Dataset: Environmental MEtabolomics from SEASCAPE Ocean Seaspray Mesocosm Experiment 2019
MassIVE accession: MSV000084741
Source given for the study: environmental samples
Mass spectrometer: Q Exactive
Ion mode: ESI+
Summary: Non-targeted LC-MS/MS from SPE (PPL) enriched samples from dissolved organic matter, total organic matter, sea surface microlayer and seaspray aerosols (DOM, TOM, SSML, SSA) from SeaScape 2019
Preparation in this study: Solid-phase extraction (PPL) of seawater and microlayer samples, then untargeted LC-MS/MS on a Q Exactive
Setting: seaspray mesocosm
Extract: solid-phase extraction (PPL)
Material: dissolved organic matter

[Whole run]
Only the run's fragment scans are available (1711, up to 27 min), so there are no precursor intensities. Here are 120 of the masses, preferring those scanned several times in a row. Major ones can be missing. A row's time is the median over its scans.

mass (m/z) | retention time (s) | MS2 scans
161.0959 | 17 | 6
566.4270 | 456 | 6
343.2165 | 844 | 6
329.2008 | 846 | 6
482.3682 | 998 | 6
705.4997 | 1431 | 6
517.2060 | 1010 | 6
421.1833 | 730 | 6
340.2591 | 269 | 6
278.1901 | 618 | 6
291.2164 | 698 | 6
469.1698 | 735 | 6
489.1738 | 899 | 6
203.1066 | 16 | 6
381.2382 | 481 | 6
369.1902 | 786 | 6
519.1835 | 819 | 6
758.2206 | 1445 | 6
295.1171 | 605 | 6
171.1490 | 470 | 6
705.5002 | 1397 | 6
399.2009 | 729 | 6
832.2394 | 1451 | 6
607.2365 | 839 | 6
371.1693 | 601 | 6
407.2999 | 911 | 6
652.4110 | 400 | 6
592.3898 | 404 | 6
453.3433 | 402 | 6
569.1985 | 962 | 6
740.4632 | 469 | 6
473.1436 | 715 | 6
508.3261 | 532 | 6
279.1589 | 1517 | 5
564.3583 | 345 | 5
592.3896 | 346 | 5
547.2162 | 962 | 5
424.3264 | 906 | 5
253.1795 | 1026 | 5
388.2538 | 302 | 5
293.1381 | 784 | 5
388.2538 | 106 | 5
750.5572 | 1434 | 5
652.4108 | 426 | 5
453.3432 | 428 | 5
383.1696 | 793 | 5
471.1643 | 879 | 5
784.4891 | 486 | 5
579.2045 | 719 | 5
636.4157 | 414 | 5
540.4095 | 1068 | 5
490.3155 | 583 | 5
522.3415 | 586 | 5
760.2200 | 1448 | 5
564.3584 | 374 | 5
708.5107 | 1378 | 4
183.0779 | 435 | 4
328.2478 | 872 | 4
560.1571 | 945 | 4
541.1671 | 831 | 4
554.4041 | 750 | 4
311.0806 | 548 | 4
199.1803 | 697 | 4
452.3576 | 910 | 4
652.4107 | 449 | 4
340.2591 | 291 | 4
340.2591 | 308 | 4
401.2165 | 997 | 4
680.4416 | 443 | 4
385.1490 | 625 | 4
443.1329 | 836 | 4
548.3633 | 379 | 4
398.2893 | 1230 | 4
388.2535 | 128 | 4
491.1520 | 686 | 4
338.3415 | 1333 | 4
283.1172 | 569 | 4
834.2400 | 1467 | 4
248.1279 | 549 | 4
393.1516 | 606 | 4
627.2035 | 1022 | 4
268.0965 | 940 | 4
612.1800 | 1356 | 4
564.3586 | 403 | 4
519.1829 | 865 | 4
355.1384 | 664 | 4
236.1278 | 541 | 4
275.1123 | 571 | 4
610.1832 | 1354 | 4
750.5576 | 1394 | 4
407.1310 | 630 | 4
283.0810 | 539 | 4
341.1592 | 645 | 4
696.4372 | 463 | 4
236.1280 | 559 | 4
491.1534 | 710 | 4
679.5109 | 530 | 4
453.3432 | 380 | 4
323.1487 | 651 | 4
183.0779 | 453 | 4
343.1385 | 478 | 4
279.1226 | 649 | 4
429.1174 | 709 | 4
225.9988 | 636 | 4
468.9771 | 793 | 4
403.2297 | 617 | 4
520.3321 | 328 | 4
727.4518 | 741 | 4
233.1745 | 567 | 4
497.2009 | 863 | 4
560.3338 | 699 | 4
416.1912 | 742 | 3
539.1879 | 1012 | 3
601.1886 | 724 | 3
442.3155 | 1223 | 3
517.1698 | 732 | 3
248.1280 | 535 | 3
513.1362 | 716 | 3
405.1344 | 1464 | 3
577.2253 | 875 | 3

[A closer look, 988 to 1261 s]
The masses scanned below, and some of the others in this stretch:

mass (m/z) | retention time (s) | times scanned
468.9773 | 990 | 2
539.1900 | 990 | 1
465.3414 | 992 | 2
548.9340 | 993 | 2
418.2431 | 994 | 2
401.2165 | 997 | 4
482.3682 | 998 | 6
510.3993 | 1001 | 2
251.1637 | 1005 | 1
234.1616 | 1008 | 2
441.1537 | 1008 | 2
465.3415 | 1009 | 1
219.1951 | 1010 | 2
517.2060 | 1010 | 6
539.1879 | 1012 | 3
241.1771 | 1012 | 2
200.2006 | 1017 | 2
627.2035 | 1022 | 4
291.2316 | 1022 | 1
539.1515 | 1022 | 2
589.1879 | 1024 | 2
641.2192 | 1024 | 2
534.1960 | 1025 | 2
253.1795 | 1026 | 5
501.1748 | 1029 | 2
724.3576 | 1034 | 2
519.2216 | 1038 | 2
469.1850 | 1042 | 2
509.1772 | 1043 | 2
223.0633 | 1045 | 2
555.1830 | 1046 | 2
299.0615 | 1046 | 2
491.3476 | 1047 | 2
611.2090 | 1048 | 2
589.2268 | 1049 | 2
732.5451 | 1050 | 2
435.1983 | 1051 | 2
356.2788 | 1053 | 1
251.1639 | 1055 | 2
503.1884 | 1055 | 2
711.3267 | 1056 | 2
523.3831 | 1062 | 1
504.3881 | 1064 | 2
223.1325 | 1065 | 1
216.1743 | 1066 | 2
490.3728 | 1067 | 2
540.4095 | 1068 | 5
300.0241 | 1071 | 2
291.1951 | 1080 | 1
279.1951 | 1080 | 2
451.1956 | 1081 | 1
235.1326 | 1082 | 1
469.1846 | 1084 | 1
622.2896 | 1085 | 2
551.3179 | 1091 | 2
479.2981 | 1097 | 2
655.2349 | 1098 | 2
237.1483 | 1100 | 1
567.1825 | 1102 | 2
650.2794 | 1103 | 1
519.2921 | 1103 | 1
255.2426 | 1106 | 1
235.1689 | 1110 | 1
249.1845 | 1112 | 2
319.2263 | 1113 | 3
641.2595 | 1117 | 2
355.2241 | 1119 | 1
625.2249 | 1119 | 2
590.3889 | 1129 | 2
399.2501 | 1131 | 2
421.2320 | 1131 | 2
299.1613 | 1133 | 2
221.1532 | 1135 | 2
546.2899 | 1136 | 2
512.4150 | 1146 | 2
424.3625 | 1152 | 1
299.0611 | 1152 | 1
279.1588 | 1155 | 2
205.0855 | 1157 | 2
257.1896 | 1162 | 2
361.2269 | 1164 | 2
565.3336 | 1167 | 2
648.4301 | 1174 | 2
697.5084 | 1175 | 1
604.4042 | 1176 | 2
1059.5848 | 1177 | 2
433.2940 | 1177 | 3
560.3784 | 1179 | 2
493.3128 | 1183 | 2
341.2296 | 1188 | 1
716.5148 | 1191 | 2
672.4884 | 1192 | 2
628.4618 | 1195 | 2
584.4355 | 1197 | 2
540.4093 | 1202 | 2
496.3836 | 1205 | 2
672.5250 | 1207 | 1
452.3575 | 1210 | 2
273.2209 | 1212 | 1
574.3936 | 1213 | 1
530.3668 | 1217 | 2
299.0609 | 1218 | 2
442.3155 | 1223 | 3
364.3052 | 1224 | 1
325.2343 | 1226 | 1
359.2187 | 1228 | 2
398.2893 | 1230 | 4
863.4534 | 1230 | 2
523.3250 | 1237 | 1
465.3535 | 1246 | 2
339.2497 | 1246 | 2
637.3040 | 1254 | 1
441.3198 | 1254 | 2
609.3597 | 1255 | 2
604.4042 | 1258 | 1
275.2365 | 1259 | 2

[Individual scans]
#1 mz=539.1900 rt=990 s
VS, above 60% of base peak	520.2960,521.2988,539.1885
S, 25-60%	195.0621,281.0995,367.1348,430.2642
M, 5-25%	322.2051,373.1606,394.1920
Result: Ion formula probably C27H32NaO10+. A better scan would help confirm this.

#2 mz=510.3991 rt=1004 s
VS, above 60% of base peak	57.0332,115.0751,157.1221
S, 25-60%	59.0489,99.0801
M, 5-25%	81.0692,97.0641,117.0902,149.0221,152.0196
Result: Ion C26H56NO8+, likely [M+NH4]+ of C26H52O8; structure open.
Fragment ions: 157.1221 C9H17O2+; 149.0221 C8H5O3+; 117.0902 C6H13O2+; 115.0751 C6H11O2+; 99.0801 C6H11O+; 97.0641 C6H9O+; 81.0692 C6H9+; 59.0489 C3H7O+; 57.0332 C3H5O+
Candidates for C26H52O8 [M+NH4]+, with the chance of each: C=CCOCC(C)OCC(C)OCC(C)OCC(C)OCC(C)OCC(C)OCC(C)OCC (in silico), p=0.08; C=CCOC(C)COC(C)COC(C)COC(C)COC(C)COC(C)COC(C)COCC (in silico), p=0.04; not listed, p=0.88

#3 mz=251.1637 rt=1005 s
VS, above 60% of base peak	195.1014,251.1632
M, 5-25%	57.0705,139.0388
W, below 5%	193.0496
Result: [M+H]+ of C15H22O3; best candidate, uncertain: 3,5-Di-Tert-Butyl-4-Hydroxybenzoic Acid, CC(C)(C)c1cc(C(=O)O)cc(C(C)(C)C)c1O.
Fragment ions: 251.1632 C15H23O3+ precursor; 195.1014 C11H15O3+ (loss of C4H8); 139.0388 C7H7O3+; 57.0705 C4H9+
Candidates for C15H22O3 [M+H]+, with the chance of each: 3,5-Di-Tert-Butyl-4-Hydroxybenzoic Acid, CC(C)(C)c1cc(C(=O)O)cc(C(C)(C)C)c1O, p=0.56; not listed, p=0.44

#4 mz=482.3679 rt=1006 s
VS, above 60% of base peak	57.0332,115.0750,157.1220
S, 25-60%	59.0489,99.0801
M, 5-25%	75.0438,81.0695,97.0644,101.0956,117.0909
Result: Ion C24H52NO8+, likely [M+NH4]+ of C24H48O8; structure open.
Fragment ions: 157.1220 C9H17O2+; 117.0909 C6H13O2+; 115.0750 C6H11O2+; 101.0956 C6H13O+; 99.0801 C6H11O+; 97.0644 C6H9O+; 81.0695 C6H9+; 75.0438 C3H7O2+; 59.0489 C3H7O+; 57.0332 C3H5O+
Candidates for C24H48O8 [M+NH4]+, with the chance of each: C=CCOCC(C)OCC(C)OCC(C)OCC(C)OCC(C)OCC(C)OCC(C)O (in silico), p=0.22; not listed, p=0.78

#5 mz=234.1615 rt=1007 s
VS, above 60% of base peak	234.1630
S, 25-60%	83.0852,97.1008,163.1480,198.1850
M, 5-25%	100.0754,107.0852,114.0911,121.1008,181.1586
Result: Mass differences fit HCl to 198.1850. Fragments with one fitting formula: 163.1480 C12H19+, 121.1008 C9H13+, 114.0911 C6H12NO+, 107.0852 C8H11+, 100.0754 C5H10NO+, 97.1008 C7H13+, 83.0852 C6H11+. No formula scored well. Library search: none.

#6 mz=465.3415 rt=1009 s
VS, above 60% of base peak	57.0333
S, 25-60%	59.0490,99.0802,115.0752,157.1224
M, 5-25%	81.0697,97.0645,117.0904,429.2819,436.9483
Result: Ion C24H49O8+, likely [M+H]+ of C24H48O8; structure open. Class: Organooxygen compounds.
Fragment ions: 157.1224 C9H17O2+; 117.0904 C6H13O2+; 115.0752 C6H11O2+; 99.0802 C6H11O+; 97.0645 C6H9O+; 81.0697 C6H9+; 59.0490 C3H7O+; 57.0333 C3H5O+
Candidates, with the chance of each: C=CCOCC(C)OCC(C)OCC(C)OCC(C)OCC(C)OCC(C)OCC(C)O as [M+H]+ (in silico), p=0.16; PPG (8), CC(O)COC(C)COC(C)COC(C)COC(C)COC(C)COC(C)COC(C)CO as [M+H-H2O]+, p=0.10; not listed, p=0.74

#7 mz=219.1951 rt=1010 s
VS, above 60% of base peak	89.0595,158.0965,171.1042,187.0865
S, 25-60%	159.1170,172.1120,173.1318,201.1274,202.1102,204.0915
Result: Ion formula probably C12H27O3+.

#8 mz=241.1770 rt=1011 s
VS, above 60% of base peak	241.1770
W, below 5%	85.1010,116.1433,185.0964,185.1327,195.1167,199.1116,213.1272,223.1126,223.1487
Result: Ion formula C12H26NaO3+; adduct and structure open. Another ion of the same compound would help confirm this.

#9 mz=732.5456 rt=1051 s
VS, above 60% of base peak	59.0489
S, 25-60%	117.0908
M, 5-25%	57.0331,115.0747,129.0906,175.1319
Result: Best structure, with high confidence: PPG (12), CC(O)COC(C)COC(C)COC(C)COC(C)COC(C)COC(C)COC(C)COC(C)COC(C)COC(C)COC(C)CO (C36H74O13, [M+NH4]+).
Fragment ions: 175.1319 C9H19O3+; 129.0906 C7H13O2+; 117.0908 C6H13O2+; 115.0747 C6H11O2+; 59.0489 C3H7O+; 57.0331 C3H5O+
Candidates for C36H74O13 [M+NH4]+, with the chance of each: PPG (12), CC(O)COC(C)COC(C)COC(C)COC(C)COC(C)COC(C)COC(C)COC(C)COC(C)COC(C)COC(C)CO, p=0.90; not listed, p=0.10

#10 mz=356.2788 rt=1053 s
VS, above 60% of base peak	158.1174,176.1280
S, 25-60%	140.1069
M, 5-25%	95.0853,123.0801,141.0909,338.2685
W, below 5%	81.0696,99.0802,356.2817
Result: Level 3: related to the [M+H]+ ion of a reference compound, CC(C)CC1NC(=O)CCCCCCCC(C)OC(=O)CC1O, with +C2H4 (+28.0313 Da). Formula C20H37NO4, [M+H]+. The scaffold is a hypothesis.
Fragment ions: 356.2817 C20H38NO4+ precursor; 338.2685 C20H36NO3+ (loss of H2O); 176.1280 C8H18NO3+; 158.1174 C8H16NO2+; 140.1069 C8H14NO+; 123.0801 C8H11O+

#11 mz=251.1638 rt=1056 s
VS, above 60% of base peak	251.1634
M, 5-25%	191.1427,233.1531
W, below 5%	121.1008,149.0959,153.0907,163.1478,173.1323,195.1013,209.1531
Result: Ion C15H23O3+, likely [M+H]+ of C15H22O3; structure open.
Fragment ions: 251.1634 C15H23O3+ precursor; 233.1531 C15H21O2+ (loss of H2O); 209.1531 C13H21O2+ (loss of C2H2O); 195.1013 C11H15O3+ (loss of C4H8); 191.1427 C13H19O+ (loss of C2H4O2); 173.1323 C13H17+ (loss of C2H6O3); 163.1478 C12H19+ (loss of C3H4O3); 153.0907 C9H13O2+ (loss of C6H10O); 149.0959 C10H13O+; 121.1008 C9H13+

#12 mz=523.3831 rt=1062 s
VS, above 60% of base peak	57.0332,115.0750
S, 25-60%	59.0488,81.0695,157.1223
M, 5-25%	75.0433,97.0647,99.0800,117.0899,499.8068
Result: Ion C27H55O9+, likely [M+H]+ of C27H54O9; structure open.
Fragment ions: 157.1223 C9H17O2+; 117.0899 C6H13O2+; 115.0750 C6H11O2+; 99.0800 C6H11O+; 97.0647 C6H9O+; 81.0695 C6H9+; 75.0433 C3H7O2+; 59.0488 C3H7O+; 57.0332 C3H5O+
Candidates, with the chance of each: PPG (9), CC(O)COC(C)COC(C)COC(C)COC(C)COC(C)COC(C)COC(C)COC(C)CO as [M+H-H2O]+, p=0.16; C=CCOCC(C)OCC(C)OCC(C)OCC(C)OCC(C)OCC(C)OCC(C)OCC(C)O as [M+H]+ (in silico), p=0.14; C=CCOC(C)COC(C)COC(C)COC(C)COC(C)COC(C)COC(C)COC(C)CO as [M+H]+ (in silico), p=0.03; not listed, p=0.67

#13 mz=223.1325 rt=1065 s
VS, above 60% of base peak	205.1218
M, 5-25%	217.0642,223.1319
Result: Ion C13H19O3+, likely [M+H]+ of C13H18O3; structure open.
Fragment ions: 223.1319 C13H19O3+ precursor; 205.1218 C13H17O2+ (loss of H2O)

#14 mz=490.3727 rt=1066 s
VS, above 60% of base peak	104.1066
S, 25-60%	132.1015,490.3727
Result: Ion formula C26H52NO7+; adduct and structure open.
Fragment ions: 490.3727 C26H52NO7+ precursor; 132.1015 C6H14NO2+; 104.1066 C5H14NO+

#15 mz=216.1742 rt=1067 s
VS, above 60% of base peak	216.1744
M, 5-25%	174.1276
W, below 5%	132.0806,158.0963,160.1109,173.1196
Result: Ion formula C15H22N+; adduct and structure open.
Fragment ions: 216.1744 C15H22N+ precursor; 174.1276 C12H16N+ (loss of C3H6); 160.1109 C11H14N+ (loss of C4H8); 158.0963 C11H12N+ (loss of C4H10); 132.0806 C9H10N+ (loss of C6H12)

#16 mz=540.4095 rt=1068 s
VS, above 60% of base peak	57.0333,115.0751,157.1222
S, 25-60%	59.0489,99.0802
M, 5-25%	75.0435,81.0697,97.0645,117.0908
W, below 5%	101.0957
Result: Ion C27H58NO9+, likely [M+NH4]+ of C27H54O9; structure open.
Fragment ions: 157.1222 C9H17O2+; 117.0908 C6H13O2+; 115.0751 C6H11O2+; 101.0957 C6H13O+; 99.0802 C6H11O+; 97.0645 C6H9O+; 81.0697 C6H9+; 75.0435 C3H7O2+; 59.0489 C3H7O+; 57.0333 C3H5O+
Candidates for C27H54O9 [M+NH4]+, with the chance of each: C=CCOCC(C)OCC(C)OCC(C)OCC(C)OCC(C)OCC(C)OCC(C)OCC(C)O (in silico), p=0.19; C=CCOC(C)COC(C)COC(C)COC(C)COC(C)COC(C)COC(C)COC(C)CO (in silico), p=0.03; not listed, p=0.78

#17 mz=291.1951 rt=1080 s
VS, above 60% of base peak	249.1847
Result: Ion formula C18H27O3+; adduct and structure open.
Fragment ions: 249.1847 C16H25O2+ (loss of C2H2O)

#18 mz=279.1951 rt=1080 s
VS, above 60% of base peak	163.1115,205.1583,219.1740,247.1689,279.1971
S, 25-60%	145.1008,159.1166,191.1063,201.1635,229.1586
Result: Ion formula C17H27O3+; adduct and structure open.
Fragment ions: 279.1971 C17H27O3+ precursor; 247.1689 C16H23O2+ (loss of CH4O); 229.1586 C16H21O+; 219.1740 C15H23O+ (loss of C2H4O2); 205.1583 C14H21O+ (loss of C3H6O2); 201.1635 C15H21+ (loss of C2H6O3); 191.1063 C12H15O2+ (loss of C5H12O); 163.1115 C11H15O+; 159.1166 C12H15+; 145.1008 C11H13+

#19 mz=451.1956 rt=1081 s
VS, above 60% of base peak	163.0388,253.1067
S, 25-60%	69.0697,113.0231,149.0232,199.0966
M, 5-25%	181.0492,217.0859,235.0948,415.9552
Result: Ion formula C23H31O9+; adduct and structure open.
Fragment ions: 253.1067 C13H17O5+; 217.0859 C13H13O3+; 199.0966 C10H15O4+; 181.0492 C9H9O4+; 163.0388 C9H7O3+; 149.0232 C8H5O3+; 113.0231 C5H5O3+; 69.0697 C5H9+

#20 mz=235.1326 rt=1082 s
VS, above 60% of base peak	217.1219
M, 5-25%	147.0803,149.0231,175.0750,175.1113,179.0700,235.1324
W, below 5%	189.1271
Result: Ion C14H19O3+, likely [M+H]+ of C14H18O3; structure open.
Fragment ions: 235.1324 C14H19O3+ precursor; 217.1219 C14H17O2+ (loss of H2O); 189.1271 C13H17O+ (loss of CH2O2); 179.0700 C10H11O3+ (loss of C4H8); 175.1113 C12H15O+ (loss of C2H4O2); 175.0750 C11H11O2+ (loss of C3H8O); 149.0231 C8H5O3+ (loss of C6H14); 147.0803 C10H11O+ (loss of C4H8O2)

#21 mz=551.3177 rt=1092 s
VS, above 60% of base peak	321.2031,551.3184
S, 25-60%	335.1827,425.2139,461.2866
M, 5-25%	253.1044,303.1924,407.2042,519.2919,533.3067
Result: Ion C28H48NaO9+, likely [M+Na]+ of C28H48O9; structure open.
Fragment ions: 551.3184 C28H48NaO9+ precursor; 533.3067 C28H46NaO8+ (loss of H2O); 519.2919 C27H44NaO8+ (loss of CH4O); 461.2866 C25H42NaO6+ (loss of C3H6O3); 425.2139 C20H34NaO8+; 407.2042 C20H32NaO7+; 335.1827 C17H28NaO5+; 321.2031 C17H30NaO4+; 303.1924 C17H28NaO3+; 253.1044 C11H18NaO5+

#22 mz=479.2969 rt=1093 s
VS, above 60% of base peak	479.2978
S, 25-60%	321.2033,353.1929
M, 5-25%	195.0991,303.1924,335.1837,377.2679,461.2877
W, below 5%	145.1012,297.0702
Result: Ion C25H44NaO7+, likely [M+Na]+ of C25H44O7; structure open.
Fragment ions: 479.2978 C25H44NaO7+ precursor; 461.2877 C25H42NaO6+ (loss of H2O); 377.2679 C23H37O4+; 353.1929 C17H30NaO6+; 321.2033 C17H30NaO4+; 303.1924 C17H28NaO3+; 195.0991 C9H16NaO3+; 145.1012 C11H13+

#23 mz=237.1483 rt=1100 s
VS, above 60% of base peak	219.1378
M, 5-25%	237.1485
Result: Ion C14H21O3+, likely [M+H]+ of C14H20O3; structure open.
Fragment ions: 237.1485 C14H21O3+ precursor; 219.1378 C14H19O2+ (loss of H2O)

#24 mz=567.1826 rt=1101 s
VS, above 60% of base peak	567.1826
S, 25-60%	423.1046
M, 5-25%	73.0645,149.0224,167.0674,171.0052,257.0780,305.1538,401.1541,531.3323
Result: Ion C28H32NaO11+, likely [M+Na]+ of C28H32O11; structure open.
Fragment ions: 567.1826 C28H32NaO11+ precursor; 423.1046 C21H20NaO8+; 305.1538 C21H21O2+; 257.0780 C13H14NaO4+; 167.0674 C7H12NaO3+; 149.0224 C8H5O3+; 73.0645 C4H9O+

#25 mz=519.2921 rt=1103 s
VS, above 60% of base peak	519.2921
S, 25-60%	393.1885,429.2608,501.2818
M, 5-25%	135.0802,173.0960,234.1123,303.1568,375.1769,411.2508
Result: Ion C27H44NaO8+, likely [M+Na]+ of C27H44O8; structure open.
Fragment ions: 519.2921 C27H44NaO8+ precursor; 501.2818 C27H42NaO7+ (loss of H2O); 429.2608 C24H38NaO5+ (loss of C3H6O3); 393.1885 C19H30NaO7+; 375.1769 C19H28NaO6+; 303.1568 C16H24NaO4+; 173.0960 C12H13O+; 135.0802 C9H11O+

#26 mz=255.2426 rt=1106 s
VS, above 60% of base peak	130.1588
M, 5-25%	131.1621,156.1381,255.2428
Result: Ion C15H31N2O+, likely [M+H]+ of C15H30N2O; structure open.
Fragment ions: 255.2428 C15H31N2O+ precursor; 156.1381 C9H18NO+ (loss of C6H13N); 130.1588 C8H20N+
Candidates for C15H30N2O [M+H]+, with the chance of each: 1,1-dibutyl-3-cyclohexylurea, CCCCN(CCCC)C(=O)NC1CCCCC1, p=0.32; 3-cyclohexyl-1,1-bis(2-methylpropyl)urea, CC(C)CN(CC(C)C)C(=O)NC1CCCCC1, p=0.17; not listed, p=0.51

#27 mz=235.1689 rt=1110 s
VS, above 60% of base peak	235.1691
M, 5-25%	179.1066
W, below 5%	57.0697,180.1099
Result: Best structure, with high confidence: 3,5-Ditert-butyl-4-hydroxybenzaldehyde, CC(C)(C)c1cc(C=O)cc(C(C)(C)C)c1O (C15H22O2, [M+H]+).
Fragment ions: 235.1691 C15H23O2+ precursor; 179.1066 C11H15O2+ (loss of C4H8); 57.0697 C4H9+
Candidates for C15H22O2 [M+H]+, with the chance of each: 3,5-Ditert-butyl-4-hydroxybenzaldehyde, CC(C)(C)c1cc(C=O)cc(C(C)(C)C)c1O, p=0.91; 3,5-Di-tert-butylsalicylaldehyde, CC(C)(C)c1cc(C=O)c(O)c(C(C)(C)C)c1, p=0.05; not listed, p=0.04

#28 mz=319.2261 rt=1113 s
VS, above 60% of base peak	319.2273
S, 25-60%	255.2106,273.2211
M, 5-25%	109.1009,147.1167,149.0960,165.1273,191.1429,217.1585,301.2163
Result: Ion C20H31O3+, likely [M+H]+ of C20H30O3; structure open.
Fragment ions: 319.2273 C20H31O3+ precursor; 301.2163 C20H29O2+ (loss of H2O); 273.2211 C19H29O+ (loss of CH2O2); 255.2106 C19H27+ (loss of CH2O2 + H2O); 217.1585 C15H21O+; 191.1429 C13H19O+; 165.1273 C11H17O+; 149.0960 C10H13O+; 147.1167 C11H15+; 109.1009 C8H13+

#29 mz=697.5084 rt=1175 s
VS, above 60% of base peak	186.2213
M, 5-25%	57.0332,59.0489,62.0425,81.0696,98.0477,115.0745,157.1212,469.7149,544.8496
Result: Ion formula probably C36H73O12+. A better scan would help confirm this.

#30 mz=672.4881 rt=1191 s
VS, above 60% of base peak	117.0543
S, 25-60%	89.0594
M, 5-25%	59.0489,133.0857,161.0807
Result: [M+NH4]+ of C33H66O12; a weak lead is CCCCCCCCCCCCOCCOCCOCCOCCOCCOCCOCCOCCOCCOCC(=O)OC or something close to it.
Fragment ions: 161.0807 C7H13O4+; 133.0857 C6H13O3+; 117.0543 C5H9O3+; 89.0594 C4H9O2+; 59.0489 C3H7O+

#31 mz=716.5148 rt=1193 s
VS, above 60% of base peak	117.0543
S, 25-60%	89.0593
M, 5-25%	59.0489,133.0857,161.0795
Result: [M+NH4]+ of C35H70O13; a weak lead is CCCCCCCCCCCCOCCOCCOCCOCCOCCOCCOCCOCCOCCOCCOCC(=O)OC or something close to it.
Fragment ions: 161.0795 C7H13O4+; 133.0857 C6H13O3+; 117.0543 C5H9O3+; 89.0593 C4H9O2+; 59.0489 C3H7O+

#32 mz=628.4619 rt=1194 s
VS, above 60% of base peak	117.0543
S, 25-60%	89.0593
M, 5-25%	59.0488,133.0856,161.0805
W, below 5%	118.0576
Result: [M+NH4]+ of C31H62O11; a weak lead is CCCCCCCCCCCCOCCOCCOCCOCCOCCOCCOCCOCCOCC(=O)OC or something close to it.
Fragment ions: 161.0805 C7H13O4+; 133.0856 C6H13O3+; 117.0543 C5H9O3+; 89.0593 C4H9O2+; 59.0488 C3H7O+

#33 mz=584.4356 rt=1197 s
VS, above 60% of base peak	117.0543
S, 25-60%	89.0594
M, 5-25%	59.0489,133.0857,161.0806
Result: [M+NH4]+ of C29H58O10; a weak lead is CCCCCCCCCCCCOCCOCCOCCOCCOCCOCCOCCOCC(=O)OC or something close to it.
Fragment ions: 161.0806 C7H13O4+; 133.0857 C6H13O3+; 117.0543 C5H9O3+; 89.0594 C4H9O2+; 59.0489 C3H7O+

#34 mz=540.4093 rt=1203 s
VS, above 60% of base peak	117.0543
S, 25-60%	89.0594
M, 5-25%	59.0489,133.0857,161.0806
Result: [M+NH4]+ of C27H54O9; probably CCCCCCCCCCCCOCCOCCOCCOCCOCCOCCOCC(=O)OC or a near isomer.
Fragment ions: 161.0806 C7H13O4+; 133.0857 C6H13O3+; 117.0543 C5H9O3+; 89.0594 C4H9O2+; 59.0489 C3H7O+

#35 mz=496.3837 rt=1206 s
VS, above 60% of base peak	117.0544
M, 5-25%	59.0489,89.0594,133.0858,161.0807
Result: [M+NH4]+ of C25H50O8; probably CCCCCCCCCCCCOCCOCCOCCOCCOCCOCC(=O)OC or a near isomer. Class: Carboxylic acids and derivatives.
Fragment ions: 161.0807 C7H13O4+; 133.0858 C6H13O3+; 117.0544 C5H9O3+; 89.0594 C4H9O2+; 59.0489 C3H7O+

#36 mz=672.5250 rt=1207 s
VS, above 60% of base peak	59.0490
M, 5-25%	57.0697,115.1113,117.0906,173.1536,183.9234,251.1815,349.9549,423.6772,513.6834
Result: Ion formula probably C34H74NO11+.
Fragment ions: 173.1536 C10H21O2+; 117.0906 C6H13O2+; 115.1113 C7H15O+; 59.0490 C3H7O+; 57.0697 C4H9+
Candidates for C34H70O11 [M+NH4]+, with the chance of each: CCCCOC(C)COC(C)COC(C)COC(C)COC(C)COC(C)COC(C)COC(C)COC(C)COC(C)CO, p=0.05; CCCCCCCCCCCCCOCCOCCOCCOCCOCCOCCOCCOCCOCCOCCCO, p=0.05; not listed, p=0.90

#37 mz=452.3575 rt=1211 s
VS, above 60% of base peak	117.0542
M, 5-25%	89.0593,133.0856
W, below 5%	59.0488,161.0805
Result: [M+NH4]+ of C23H46O7; a weak lead is CCCCCCCCCCCCOCCOCCOCCOCCOCC(=O)OC or something close to it. Class: Carboxylic acids and derivatives.
Fragment ions: 161.0805 C7H13O4+; 133.0856 C6H13O3+; 117.0542 C5H9O3+; 89.0593 C4H9O2+; 59.0488 C3H7O+

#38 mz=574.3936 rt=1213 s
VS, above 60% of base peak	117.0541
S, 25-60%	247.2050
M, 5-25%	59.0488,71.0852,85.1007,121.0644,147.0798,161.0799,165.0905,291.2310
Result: [M+NH4]+ of C30H52O9; a weak lead is CCCCCCCCCc1ccc(OCCOCCOCCOCCOCCOCCOCC(=O)OC)cc1 or something close to it. Class: Phenol ethers.
Fragment ions: 291.2310 C19H31O2+; 247.2050 C17H27O+; 165.0905 C10H13O2+; 161.0799 C7H13O4+; 147.0798 C10H11O+; 121.0644 C8H9O+; 117.0541 C5H9O3+; 85.1007 C6H13+; 71.0852 C5H11+; 59.0488 C3H7O+
Candidates for C30H52O9 [M+NH4]+, with the chance of each: CCCCCCCCCc1ccc(OCCOCCOCCOCCOCCOCCOCC(=O)OC)cc1, p=0.41; CCCCCCCCCc1ccc(OCCOCCOCCOCCOCCOCCOCCC(=O)O)cc1, p=0.19; not listed, p=0.40

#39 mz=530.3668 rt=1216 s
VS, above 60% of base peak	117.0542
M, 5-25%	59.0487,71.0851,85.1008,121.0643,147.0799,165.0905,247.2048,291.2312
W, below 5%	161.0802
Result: [M+NH4]+ of C28H48O8; a weak lead is CCCCCCCCCc1ccc(OCCOCCOCCOCCOCCOCC(=O)OC)cc1 or something close to it.
Fragment ions: 291.2312 C19H31O2+; 247.2048 C17H27O+; 165.0905 C10H13O2+; 161.0802 C7H13O4+; 147.0799 C10H11O+; 121.0643 C8H9O+; 117.0542 C5H9O3+; 85.1008 C6H13+; 71.0851 C5H11+; 59.0487 C3H7O+
Candidates for C28H48O8 [M+NH4]+, with the chance of each: CCCCCCCCCc1ccc(OCCOCCOCCOCCOCCOCC(=O)OC)cc1, p=0.27; CCCCCCC(C)(C)c1ccc(OCCOCCOCCOCCOCCOCC(=O)OC)cc1 (in silico), p=0.09; not listed, p=0.64

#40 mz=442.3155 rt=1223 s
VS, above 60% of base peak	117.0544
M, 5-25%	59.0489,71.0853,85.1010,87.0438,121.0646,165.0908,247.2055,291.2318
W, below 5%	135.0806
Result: [M+NH4]+ of C24H40O6; a weak lead is CCCCCCCCCc1ccc(OCCOCCOCCOCC(=O)OC)cc1 or something close to it.
Fragment ions: 291.2318 C19H31O2+; 247.2055 C17H27O+; 165.0908 C10H13O2+; 135.0806 C9H11O+; 121.0646 C8H9O+; 117.0544 C5H9O3+; 87.0438 C4H7O2+; 85.1010 C6H13+; 71.0853 C5H11+; 59.0489 C3H7O+
Candidates for C24H40O6 [M+NH4]+, with the chance of each: CCCCCCCCCc1ccc(OCCOCCOCCOCC(=O)OC)cc1, p=0.43; CCCCCCC(C)(C)c1ccc(OCCOCCOCCOCC(=O)OC)cc1 (in silico), p=0.04; not listed, p=0.53

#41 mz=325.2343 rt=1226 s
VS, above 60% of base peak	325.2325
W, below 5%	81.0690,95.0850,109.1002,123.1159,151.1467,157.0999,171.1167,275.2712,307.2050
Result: Ion formula probably C17H34NaO4+. A better scan would help confirm this.
Fragment ions: 325.2325 C17H34NaO4+ precursor; 123.1159 C9H15+; 109.1002 C8H13+; 95.0850 C7H11+; 81.0690 C6H9+
Candidates for C17H34O4 [M+Na]+, with the chance of each: 10,17-dihydroxyheptadecanoic acid, O=C(O)CCCCCCCCC(O)CCCCCCCO, p=0.11; methyl 9,16-dihydroxyhexadecanoate, COC(=O)CCCCCCCC(O)CCCCCCCO, p=0.05; not listed, p=0.84

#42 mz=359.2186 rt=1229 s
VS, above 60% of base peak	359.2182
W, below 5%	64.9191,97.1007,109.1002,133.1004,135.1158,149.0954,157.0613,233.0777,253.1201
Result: Ion C20H32NaO4+, likely [M+Na]+ of C20H32O4; structure open.
Fragment ions: 359.2182 C20H32NaO4+ precursor; 233.0777 C11H14NaO4+; 157.0613 C9H10NaO+; 149.0954 C10H13O+; 135.1158 C10H15+; 133.1004 C10H13+; 109.1002 C8H13+; 97.1007 C7H13+

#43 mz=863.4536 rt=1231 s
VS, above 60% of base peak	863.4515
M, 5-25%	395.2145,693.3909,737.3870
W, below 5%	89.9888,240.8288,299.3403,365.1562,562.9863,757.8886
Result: Ion formula probably C47H68NaO13+. Another ion of the same compound would help confirm this.

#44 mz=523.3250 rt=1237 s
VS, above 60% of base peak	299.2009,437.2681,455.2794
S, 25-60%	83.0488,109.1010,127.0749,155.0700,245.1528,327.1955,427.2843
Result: Ion C29H47O8+, likely [M+H]+ of C29H46O8; structure open.
Fragment ions: 455.2794 C28H39O5+; 437.2681 C28H37O4+; 427.2843 C27H39O4+; 245.1528 C16H21O2+; 155.0700 C8H11O3+; 127.0749 C7H11O2+; 109.1010 C8H13+; 83.0488 C5H7O+

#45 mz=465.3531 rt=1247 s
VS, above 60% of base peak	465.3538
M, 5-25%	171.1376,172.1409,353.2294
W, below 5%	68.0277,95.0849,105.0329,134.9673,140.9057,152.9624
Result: Ion C26H50NaO5+, likely [M+Na]+ of C26H50O5; structure open. A better scan would help confirm this.
Fragment ions: 465.3538 C26H50NaO5+ precursor; 353.2294 C18H34NaO5+; 171.1376 C10H19O2+; 105.0329 C7H5O+; 95.0849 C7H11+

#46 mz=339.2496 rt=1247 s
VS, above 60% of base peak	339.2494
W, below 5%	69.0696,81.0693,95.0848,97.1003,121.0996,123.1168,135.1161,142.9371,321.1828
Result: [M+Na]+ of C18H36O4; a weak lead is 9,10-Dihydroxystearic acid, CCCCCCCCC(O)C(O)CCCCCCCC(=O)O or something close to it. A better scan would help confirm this.
Fragment ions: 339.2494 C18H36NaO4+ precursor; 135.1161 C10H15+; 123.1168 C9H15+; 97.1003 C7H13+; 95.0848 C7H11+; 81.0693 C6H9+; 69.0696 C5H9+

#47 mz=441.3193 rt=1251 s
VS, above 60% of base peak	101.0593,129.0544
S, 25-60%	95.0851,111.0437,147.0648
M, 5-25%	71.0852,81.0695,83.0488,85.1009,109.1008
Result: Ion formula probably C25H45O6+.
Fragment ions: 147.0648 C6H11O4+; 129.0544 C6H9O3+; 111.0437 C6H7O2+; 109.1008 C8H13+; 101.0593 C5H9O2+; 95.0851 C7H11+; 85.1009 C6H13+; 83.0488 C5H7O+; 81.0695 C6H9+; 71.0852 C5H11+

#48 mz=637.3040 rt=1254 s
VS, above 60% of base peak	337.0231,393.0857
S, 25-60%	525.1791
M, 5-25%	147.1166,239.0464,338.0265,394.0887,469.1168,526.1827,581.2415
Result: Ion C33H51O8P2+, likely [M+H]+ of C33H50O8P2; structure open.
Fragment ions: 581.2415 C29H43O8P2+ (loss of C4H8); 525.1791 C25H35O8P2+; 469.1168 C21H27O8P2+; 393.0857 C15H23O8P2+; 337.0231 C11H15O8P2+; 239.0464 C11H12O4P+; 147.1166 C11H15+
Candidates for C33H50O8P2 [M+H]+, with the chance of each: CC(C)(C)c1ccc(OP2(=O)OCC3(CO2)COP(=O)(Oc2ccc(C(C)(C)C)cc2C(C)(C)C)OC3)c(C(C)(C)C)c1, p=0.48; not listed, p=0.52

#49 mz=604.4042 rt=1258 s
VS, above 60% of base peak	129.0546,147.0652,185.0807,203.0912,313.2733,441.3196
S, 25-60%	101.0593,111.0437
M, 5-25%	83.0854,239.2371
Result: Ion formula probably C31H58NO10+.
Fragment ions: 441.3196 C25H45O6+; 313.2733 C19H37O3+; 239.2371 C16H31O+; 203.0912 C9H15O5+; 185.0807 C9H13O4+; 147.0652 C6H11O4+; 129.0546 C6H9O3+; 111.0437 C6H7O2+; 101.0593 C5H9O2+; 83.0854 C6H11+

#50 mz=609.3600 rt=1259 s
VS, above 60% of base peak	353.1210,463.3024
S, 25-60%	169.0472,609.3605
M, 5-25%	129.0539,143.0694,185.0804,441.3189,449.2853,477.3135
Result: Ion formula probably C31H54NaO10+.
Fragment ions: 609.3605 C31H54NaO10+ precursor; 463.3024 C25H44NaO6+; 449.2853 C24H42NaO6+; 185.0804 C9H13O4+; 169.0472 C6H10NaO4+; 143.0694 C7H11O3+; 129.0539 C6H9O3+

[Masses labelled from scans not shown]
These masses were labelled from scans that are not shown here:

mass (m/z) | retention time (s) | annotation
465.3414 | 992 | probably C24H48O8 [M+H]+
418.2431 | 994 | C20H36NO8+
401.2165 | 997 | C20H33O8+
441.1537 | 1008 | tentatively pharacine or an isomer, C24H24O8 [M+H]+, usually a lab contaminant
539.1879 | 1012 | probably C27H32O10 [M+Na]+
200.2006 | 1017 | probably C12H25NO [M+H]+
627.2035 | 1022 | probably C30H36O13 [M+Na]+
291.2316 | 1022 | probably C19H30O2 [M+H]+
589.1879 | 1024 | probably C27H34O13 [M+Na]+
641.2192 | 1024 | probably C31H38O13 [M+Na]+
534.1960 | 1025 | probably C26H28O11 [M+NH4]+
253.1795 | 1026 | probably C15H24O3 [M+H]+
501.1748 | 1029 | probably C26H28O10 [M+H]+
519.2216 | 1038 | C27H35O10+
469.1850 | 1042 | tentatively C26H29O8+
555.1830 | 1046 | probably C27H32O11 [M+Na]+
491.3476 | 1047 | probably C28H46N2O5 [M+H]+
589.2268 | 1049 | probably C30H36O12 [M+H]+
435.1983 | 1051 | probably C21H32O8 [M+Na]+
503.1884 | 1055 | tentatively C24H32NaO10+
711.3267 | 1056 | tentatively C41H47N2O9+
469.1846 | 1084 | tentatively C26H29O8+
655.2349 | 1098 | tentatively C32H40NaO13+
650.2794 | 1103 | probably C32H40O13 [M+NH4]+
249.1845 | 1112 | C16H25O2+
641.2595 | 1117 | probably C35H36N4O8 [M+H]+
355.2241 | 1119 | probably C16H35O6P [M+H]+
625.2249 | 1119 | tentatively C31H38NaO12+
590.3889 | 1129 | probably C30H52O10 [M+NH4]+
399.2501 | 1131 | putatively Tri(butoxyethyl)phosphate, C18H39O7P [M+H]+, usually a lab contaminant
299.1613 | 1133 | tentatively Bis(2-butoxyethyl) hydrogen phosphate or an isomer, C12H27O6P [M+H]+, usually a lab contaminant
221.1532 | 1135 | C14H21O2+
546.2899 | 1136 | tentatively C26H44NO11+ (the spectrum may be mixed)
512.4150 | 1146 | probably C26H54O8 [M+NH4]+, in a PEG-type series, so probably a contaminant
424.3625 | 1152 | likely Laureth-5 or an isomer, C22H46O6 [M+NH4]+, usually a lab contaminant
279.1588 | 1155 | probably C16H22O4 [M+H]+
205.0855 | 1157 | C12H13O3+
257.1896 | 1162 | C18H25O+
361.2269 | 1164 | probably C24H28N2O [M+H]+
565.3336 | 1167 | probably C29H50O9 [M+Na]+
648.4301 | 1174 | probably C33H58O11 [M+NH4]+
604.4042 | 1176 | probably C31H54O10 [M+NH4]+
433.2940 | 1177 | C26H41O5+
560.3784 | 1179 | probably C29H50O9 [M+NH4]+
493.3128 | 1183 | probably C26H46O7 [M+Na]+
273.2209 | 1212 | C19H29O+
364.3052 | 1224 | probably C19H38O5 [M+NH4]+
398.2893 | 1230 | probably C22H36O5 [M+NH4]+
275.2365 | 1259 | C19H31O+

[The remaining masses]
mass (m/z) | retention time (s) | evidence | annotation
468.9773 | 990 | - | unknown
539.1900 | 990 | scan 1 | tentatively C27H32NaO10+
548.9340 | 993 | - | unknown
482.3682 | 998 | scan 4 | probably C24H48O8 [M+NH4]+
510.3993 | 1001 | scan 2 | probably C26H52O8 [M+NH4]+
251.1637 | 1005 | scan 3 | tentatively 3,5-Di-Tert-Butyl-4-Hydroxybenzoic Acid, C15H22O3 [M+H]+, usually a lab contaminant
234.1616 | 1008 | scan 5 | unknown
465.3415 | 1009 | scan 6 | probably C24H48O8 [M+H]+
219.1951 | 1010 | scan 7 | tentatively C12H27O3+
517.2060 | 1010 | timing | probably [M+H]+ of the molecule that gives 539.1879 (C27H32O10)
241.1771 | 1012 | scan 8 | probably C12H26NaO3+
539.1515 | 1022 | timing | probably [M+Na]+ of the molecule that gives 534.1960 (C26H28O11)
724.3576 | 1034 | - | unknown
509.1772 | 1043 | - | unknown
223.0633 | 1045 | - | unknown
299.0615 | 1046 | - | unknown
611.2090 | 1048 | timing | probably [M+Na]+ of the molecule that gives 589.2268 (C30H36O12)
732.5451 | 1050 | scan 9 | PPG (12), C36H74O13 [M+NH4]+, usually a lab contaminant
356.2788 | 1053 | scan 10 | probably C20H37NO4 [M+H]+
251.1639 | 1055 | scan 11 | probably C15H22O3 [M+H]+
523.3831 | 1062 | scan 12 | probably C27H54O9 [M+H]+
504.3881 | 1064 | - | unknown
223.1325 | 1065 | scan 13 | probably C13H18O3 [M+H]+
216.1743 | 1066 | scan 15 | C15H22N+
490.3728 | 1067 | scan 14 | C26H52NO7+
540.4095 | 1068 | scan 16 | probably C27H54O9 [M+NH4]+
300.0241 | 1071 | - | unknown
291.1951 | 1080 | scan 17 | C18H27O3+
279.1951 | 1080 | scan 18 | C17H27O3+
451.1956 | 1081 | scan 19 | C23H31O9+
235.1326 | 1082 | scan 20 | probably C14H18O3 [M+H]+
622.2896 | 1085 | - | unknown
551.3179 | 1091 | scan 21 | probably C28H48O9 [M+Na]+
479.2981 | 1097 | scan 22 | probably C25H44O7 [M+Na]+
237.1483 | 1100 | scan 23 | probably C14H20O3 [M+H]+
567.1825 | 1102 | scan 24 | probably C28H32O11 [M+Na]+
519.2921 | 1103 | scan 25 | probably C27H44O8 [M+Na]+
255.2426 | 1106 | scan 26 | probably C15H30N2O [M+H]+
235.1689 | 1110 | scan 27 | 3,5-Ditert-butyl-4-hydroxybenzaldehyde, C15H22O2 [M+H]+, usually a lab contaminant
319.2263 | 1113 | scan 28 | probably C20H30O3 [M+H]+
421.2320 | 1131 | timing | probably [M+Na]+ of the molecule that gives 399.2501 (putatively Tri(butoxyethyl)phosphate), usually a lab contaminant
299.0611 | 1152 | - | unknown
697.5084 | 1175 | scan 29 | tentatively C36H73O12+
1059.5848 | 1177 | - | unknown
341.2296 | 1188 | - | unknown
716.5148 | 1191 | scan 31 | tentatively CCCCCCCCCCCCOCCOCCOCCOCCOCCOCCOCCOCCOCCOCCOCC(=O)OC or an isomer, C35H70O13 [M+NH4]+, usually a lab contaminant
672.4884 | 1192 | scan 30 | tentatively CCCCCCCCCCCCOCCOCCOCCOCCOCCOCCOCCOCCOCCOCC(=O)OC or an isomer, C33H66O12 [M+NH4]+, usually a lab contaminant
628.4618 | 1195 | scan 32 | tentatively CCCCCCCCCCCCOCCOCCOCCOCCOCCOCCOCCOCCOCC(=O)OC or an isomer, C31H62O11 [M+NH4]+, usually a lab contaminant
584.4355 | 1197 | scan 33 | tentatively CCCCCCCCCCCCOCCOCCOCCOCCOCCOCCOCCOCC(=O)OC or an isomer, C29H58O10 [M+NH4]+, usually a lab contaminant
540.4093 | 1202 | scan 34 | likely CCCCCCCCCCCCOCCOCCOCCOCCOCCOCCOCC(=O)OC or an isomer, C27H54O9 [M+NH4]+, usually a lab contaminant
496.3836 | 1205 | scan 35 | likely CCCCCCCCCCCCOCCOCCOCCOCCOCCOCC(=O)OC or an isomer, C25H50O8 [M+NH4]+, usually a lab contaminant
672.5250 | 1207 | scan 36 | tentatively C34H74NO11+
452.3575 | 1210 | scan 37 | tentatively CCCCCCCCCCCCOCCOCCOCCOCCOCC(=O)OC or an isomer, C23H46O7 [M+NH4]+, usually a lab contaminant
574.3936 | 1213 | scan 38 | tentatively CCCCCCCCCc1ccc(OCCOCCOCCOCCOCCOCCOCC(=O)OC)cc1 or an isomer, C30H52O9 [M+NH4]+, usually a lab contaminant
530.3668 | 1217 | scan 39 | tentatively CCCCCCCCCc1ccc(OCCOCCOCCOCCOCCOCC(=O)OC)cc1 or an isomer, C28H48O8 [M+NH4]+, usually a lab contaminant
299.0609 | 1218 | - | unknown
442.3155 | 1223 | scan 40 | tentatively CCCCCCCCCc1ccc(OCCOCCOCCOCC(=O)OC)cc1 or an isomer, C24H40O6 [M+NH4]+, usually a lab contaminant
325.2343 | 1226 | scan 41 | tentatively C17H34NaO4+
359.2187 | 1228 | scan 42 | probably C20H32O4 [M+Na]+
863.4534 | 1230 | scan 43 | tentatively C47H68NaO13+
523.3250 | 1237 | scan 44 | probably C29H46O8 [M+H]+
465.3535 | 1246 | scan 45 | probably C26H50O5 [M+Na]+
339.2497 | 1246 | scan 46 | tentatively 9,10-Dihydroxystearic acid or an isomer, C18H36O4 [M+Na]+
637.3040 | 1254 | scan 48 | probably C33H50O8P2 [M+H]+
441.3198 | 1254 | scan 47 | tentatively C25H45O6+
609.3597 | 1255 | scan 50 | tentatively C31H54NaO10+
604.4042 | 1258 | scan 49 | tentatively C31H58NO10+

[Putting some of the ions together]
- At 1012 s, 2 masses probably come from one molecule, C27H32O10: 539.1879 [M+Na]+ and 517.2060 [M+H]+.
- At 1025 s, 2 masses probably come from one molecule, C26H28O11: 534.1960 [M+NH4]+ and 539.1515 [M+Na]+.
- At 1049 s, 2 masses probably come from one molecule, C30H36O12: 589.2268 [M+H]+ and 611.2090 [M+Na]+.
- At 1131 s, 2 masses probably come from one molecule, putatively Tri(butoxyethyl)phosphate (C18H39O7P), usually a lab contaminant: 399.2501 [M+H]+ and 421.2320 [M+Na]+.